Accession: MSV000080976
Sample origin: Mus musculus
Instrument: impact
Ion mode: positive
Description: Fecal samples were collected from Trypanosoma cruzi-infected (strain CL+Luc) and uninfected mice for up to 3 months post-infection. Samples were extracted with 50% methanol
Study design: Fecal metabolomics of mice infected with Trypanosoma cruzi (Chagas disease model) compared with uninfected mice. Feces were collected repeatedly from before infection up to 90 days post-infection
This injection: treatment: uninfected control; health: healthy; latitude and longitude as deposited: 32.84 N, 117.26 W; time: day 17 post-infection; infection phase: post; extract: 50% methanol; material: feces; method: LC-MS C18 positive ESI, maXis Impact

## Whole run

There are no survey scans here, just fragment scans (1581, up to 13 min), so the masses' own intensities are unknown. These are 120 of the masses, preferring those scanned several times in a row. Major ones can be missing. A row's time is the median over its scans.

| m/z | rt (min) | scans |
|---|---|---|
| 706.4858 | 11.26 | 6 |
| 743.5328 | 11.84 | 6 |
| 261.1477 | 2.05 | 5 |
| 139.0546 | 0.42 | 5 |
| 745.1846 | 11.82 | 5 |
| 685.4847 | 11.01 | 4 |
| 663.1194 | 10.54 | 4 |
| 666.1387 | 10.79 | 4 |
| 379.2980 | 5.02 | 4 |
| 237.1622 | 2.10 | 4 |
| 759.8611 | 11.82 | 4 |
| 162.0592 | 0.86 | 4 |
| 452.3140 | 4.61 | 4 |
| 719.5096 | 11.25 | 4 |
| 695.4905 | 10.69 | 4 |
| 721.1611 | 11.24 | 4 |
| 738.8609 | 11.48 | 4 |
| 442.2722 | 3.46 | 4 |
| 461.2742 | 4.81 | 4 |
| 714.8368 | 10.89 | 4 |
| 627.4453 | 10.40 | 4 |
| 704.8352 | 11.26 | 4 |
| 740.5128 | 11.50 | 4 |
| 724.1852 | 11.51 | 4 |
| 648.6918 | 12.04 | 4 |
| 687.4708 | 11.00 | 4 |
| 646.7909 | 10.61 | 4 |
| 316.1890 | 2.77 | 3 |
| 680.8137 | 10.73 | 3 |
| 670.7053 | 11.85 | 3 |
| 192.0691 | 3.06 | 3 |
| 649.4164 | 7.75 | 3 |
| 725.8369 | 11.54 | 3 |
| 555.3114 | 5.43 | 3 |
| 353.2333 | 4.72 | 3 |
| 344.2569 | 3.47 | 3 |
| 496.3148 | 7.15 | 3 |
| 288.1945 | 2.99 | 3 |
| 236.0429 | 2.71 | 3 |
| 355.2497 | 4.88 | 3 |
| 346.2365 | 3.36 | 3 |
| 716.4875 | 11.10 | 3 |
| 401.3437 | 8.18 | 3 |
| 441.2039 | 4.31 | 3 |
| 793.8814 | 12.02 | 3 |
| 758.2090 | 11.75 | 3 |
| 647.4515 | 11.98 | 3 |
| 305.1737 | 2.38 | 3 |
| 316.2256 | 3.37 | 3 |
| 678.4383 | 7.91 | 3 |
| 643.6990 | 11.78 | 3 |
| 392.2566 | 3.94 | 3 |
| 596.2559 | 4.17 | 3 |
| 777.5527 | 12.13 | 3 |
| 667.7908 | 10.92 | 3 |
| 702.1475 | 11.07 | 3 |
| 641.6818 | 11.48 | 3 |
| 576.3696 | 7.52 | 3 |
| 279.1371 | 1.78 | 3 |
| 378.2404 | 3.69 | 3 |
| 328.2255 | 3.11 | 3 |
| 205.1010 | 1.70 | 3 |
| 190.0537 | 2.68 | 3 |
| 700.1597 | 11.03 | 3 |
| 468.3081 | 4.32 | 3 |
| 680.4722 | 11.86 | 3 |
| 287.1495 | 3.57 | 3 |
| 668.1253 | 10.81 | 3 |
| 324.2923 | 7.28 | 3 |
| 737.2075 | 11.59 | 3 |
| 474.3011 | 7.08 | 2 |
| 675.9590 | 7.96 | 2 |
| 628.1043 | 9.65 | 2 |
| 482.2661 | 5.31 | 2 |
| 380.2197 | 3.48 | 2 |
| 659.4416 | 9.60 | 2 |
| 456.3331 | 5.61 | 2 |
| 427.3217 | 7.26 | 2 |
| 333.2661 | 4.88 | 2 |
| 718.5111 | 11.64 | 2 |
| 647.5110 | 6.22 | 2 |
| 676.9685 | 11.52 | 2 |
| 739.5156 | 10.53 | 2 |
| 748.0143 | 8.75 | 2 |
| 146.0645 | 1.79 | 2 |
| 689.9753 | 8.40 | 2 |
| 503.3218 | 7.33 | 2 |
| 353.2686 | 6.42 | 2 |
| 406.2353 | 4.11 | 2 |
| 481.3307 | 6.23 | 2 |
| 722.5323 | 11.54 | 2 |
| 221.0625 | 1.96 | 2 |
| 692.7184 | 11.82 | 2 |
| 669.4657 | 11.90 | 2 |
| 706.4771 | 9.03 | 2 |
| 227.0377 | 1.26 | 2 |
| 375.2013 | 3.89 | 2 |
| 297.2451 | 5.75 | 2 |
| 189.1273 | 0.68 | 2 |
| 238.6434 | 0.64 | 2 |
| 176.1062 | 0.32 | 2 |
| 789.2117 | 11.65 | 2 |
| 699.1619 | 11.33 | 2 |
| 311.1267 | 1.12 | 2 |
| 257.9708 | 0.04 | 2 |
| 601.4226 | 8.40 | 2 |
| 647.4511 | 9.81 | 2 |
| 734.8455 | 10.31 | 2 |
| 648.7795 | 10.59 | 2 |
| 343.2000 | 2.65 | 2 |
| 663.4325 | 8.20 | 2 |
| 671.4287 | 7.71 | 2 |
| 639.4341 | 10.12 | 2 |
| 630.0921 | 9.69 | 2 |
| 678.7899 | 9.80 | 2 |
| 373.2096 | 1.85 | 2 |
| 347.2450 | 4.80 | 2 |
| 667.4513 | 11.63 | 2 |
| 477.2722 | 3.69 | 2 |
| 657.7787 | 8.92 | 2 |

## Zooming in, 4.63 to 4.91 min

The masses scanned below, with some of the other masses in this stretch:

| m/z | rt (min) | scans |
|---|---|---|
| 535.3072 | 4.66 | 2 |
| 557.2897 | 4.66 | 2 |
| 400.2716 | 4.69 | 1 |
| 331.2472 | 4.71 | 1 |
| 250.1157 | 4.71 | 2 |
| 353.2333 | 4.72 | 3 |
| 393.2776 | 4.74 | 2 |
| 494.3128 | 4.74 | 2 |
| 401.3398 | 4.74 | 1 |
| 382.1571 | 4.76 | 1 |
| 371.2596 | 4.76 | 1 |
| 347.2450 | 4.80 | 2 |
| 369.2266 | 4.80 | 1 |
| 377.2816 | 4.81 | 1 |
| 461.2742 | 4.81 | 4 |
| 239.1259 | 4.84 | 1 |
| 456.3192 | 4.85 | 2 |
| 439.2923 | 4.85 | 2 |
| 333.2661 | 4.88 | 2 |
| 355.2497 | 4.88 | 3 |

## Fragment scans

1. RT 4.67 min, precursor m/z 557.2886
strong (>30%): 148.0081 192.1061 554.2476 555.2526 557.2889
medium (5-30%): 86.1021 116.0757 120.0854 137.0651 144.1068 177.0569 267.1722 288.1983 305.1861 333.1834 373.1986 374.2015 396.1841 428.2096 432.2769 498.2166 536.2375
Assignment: C25H46N2NaO8S+; most likely C25H46N2O8S as [M+Na]+. No structure assigned. This ion alone may not settle the call.
Peak formulas, by exact mass: m/z 557.2889 precursor | m/z 498.2166 C22H37NNaO8S+ (loss of C3H9N) | m/z 396.1841 C18H31NNaO5S+ | m/z 192.1061 C8H18NO2S+ | m/z 177.0569 C10H9O3+ | m/z 148.0081 C4H6NO3S+ | m/z 137.0651 C5H13O2S+ | m/z 120.0854 C5H14NS+

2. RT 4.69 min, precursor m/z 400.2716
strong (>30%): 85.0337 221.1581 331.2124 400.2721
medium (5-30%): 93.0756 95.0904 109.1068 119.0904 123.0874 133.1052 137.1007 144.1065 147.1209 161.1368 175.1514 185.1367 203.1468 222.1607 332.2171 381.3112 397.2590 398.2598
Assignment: Ion formula C21H38NO6+; adduct and structure open.

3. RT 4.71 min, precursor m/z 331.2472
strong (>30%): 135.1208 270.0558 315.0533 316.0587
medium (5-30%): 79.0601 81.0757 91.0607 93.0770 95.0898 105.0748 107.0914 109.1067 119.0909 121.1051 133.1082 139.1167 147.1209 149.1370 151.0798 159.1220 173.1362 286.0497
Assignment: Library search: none. No formula scored well.

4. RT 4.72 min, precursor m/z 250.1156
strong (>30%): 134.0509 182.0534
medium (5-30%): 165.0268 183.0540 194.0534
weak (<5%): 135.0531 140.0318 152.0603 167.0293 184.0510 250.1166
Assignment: Best ion formula, uncertain: C11H16N5S+. A better scan would help confirm this. Much of the strong signal is not assigned to this ion.

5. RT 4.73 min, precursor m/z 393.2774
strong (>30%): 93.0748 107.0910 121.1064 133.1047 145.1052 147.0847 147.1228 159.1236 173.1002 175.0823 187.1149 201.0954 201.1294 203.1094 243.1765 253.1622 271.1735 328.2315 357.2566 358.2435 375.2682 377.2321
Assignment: Best ion formula, uncertain: C22H42KO3+. This ion alone may not settle the call. Much of the strong signal is not assigned to this ion.

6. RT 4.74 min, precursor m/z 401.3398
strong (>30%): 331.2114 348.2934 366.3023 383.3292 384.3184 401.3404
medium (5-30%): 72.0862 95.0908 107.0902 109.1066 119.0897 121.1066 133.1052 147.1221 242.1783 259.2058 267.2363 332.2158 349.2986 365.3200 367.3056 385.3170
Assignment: C22H45N2O4+; most likely C22H44N2O4 as [M+H]+. No structure assigned.

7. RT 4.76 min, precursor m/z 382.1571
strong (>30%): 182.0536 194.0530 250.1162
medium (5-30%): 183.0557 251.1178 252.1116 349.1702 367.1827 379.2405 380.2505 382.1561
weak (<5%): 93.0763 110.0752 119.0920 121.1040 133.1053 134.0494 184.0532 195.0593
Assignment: Likely CSc1nc(NCC=C(C)C)c2ncn(C3OC(CO)C(O)C3O)c2n1 (C16H23N5O4S, [M+H]+).
Chance of each structure for C16H23N5O4S [M+H]+: CSc1nc(NCC=C(C)C)c2ncn(C3OC(CO)C(O)C3O)c2n1: 0.73 | not listed: 0.27

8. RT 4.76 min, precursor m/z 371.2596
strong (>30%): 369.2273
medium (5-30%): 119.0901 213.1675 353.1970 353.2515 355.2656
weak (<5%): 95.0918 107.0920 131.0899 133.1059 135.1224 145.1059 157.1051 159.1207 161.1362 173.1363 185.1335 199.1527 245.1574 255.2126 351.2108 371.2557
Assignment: Ion formula C24H35O3+; adduct and structure open. Much of the strong signal is not assigned to this ion.

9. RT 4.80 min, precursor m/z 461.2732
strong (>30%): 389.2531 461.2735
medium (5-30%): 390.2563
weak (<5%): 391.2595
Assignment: C21H42NaO9+; most likely C21H42O9 as [M+Na]+. No structure assigned.
Chance of each structure for C21H42O9 [M+Na]+: CC(O)COC(C)COC(C)COC(C)COC(C)COC(C)COCCC(=O)O: 0.24 | CC(O)COC(C)COC(C)COC(C)COC(C)COC(C)COC(C)C(=O)O (in silico): 0.11 | not listed: 0.65

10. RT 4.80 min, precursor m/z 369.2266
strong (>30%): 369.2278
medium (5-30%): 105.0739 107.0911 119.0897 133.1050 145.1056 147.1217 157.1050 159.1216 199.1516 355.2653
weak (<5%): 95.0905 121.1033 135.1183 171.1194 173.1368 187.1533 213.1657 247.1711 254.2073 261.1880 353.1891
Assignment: Ion formula C18H34NaO6+; adduct and structure open. This ion alone may not settle the call.

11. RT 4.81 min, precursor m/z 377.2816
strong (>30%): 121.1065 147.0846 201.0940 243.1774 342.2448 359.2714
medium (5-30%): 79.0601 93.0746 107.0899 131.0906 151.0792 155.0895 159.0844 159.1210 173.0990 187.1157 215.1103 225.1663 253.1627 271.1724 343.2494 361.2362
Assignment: Best ion formula, uncertain: C22H37N2O3+. A better scan would help confirm this. Much of the strong signal is not assigned to this ion.

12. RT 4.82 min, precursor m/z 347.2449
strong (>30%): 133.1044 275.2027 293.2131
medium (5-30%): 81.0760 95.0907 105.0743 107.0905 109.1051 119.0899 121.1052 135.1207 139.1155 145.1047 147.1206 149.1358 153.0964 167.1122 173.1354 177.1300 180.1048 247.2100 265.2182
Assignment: C18H35O6+; most likely C18H34O6 as [M+H]+. No structure assigned. Much of the strong signal is not assigned to this ion.

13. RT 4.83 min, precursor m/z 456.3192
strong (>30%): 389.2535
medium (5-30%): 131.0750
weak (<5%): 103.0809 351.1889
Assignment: Comes out with scan 9, and the two masses fit one molecule, C21H42O9, as [M+Na]+ there and [M+NH4]+ here. So this ion is probably C21H46NO9+.

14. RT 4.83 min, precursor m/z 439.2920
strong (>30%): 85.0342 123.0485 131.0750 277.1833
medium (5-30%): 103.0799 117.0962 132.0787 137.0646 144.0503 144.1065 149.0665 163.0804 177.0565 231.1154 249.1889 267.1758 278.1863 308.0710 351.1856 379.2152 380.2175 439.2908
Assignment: Elutes with scan 9, and together they fit one molecule, C21H42O9, as [M+Na]+ there and [M+H]+ here. The ion is then C21H43O9+.

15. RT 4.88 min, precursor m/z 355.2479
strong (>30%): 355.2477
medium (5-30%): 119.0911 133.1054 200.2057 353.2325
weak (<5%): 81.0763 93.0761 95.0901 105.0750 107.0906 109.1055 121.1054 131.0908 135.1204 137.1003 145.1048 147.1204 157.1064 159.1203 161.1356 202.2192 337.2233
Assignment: Ion formula C20H35O5+; adduct and structure open. A better scan would help confirm this.

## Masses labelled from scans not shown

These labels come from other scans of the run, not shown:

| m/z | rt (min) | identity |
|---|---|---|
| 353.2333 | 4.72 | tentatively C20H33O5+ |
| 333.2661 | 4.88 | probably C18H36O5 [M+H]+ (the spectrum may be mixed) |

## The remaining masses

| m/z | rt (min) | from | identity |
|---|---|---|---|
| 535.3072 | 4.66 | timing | probably [M+H]+ of the molecule that gives 557.2897 (C25H46N2O8S) |
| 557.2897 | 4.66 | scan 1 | probably C25H46N2O8S [M+Na]+ |
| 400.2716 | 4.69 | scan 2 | probably C21H38NO6+ |
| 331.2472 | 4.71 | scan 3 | not assigned |
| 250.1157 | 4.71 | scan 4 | tentatively C11H16N5S+ (the spectrum may be mixed) |
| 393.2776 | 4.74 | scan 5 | tentatively C22H42KO3+ (the spectrum may be mixed) |
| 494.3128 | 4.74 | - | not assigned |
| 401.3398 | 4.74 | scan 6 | probably C22H44N2O4 [M+H]+ |
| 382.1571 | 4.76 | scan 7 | likely CSc1nc(NCC=C(C)C)c2ncn(C3OC(CO)C(O)C3O)c2n1, C16H23N5O4S [M+H]+ |
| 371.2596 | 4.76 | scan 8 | probably C24H35O3+ (the spectrum may be mixed) |
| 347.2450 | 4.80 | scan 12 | probably C18H34O6 [M+H]+ (the spectrum may be mixed) |
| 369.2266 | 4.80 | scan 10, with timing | probably [M+Na]+ of the molecule that gives 347.2450 (C18H34O6) |
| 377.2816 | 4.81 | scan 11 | tentatively C22H37N2O3+ (the spectrum may be mixed) |
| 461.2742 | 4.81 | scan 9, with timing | probably [M+Na]+ of the molecule that gives 456.3192 (C21H42O9) |
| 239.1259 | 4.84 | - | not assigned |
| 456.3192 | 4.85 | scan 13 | probably C21H42O9 [M+NH4]+ |
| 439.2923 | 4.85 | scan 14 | tentatively C21H43O9+ (the spectrum may be mixed) |
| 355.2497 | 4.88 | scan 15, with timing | probably C20H35O5+, though it may just be [M+Na]+ of the molecule that gives 333.2661 (C18H36O5) |

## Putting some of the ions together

- At 4.66 min, 2 masses probably come from one molecule, C25H46N2O8S: 557.2897 [M+Na]+ and 535.3072 [M+H]+.
- At 4.80 min, 2 masses probably come from one molecule, C18H34O6: 347.2450 [M+H]+ and 369.2266 [M+Na]+.
- At 4.85 min, 2 masses probably come from one molecule, C21H42O9: 456.3192 [M+NH4]+ and 461.2742 [M+Na]+.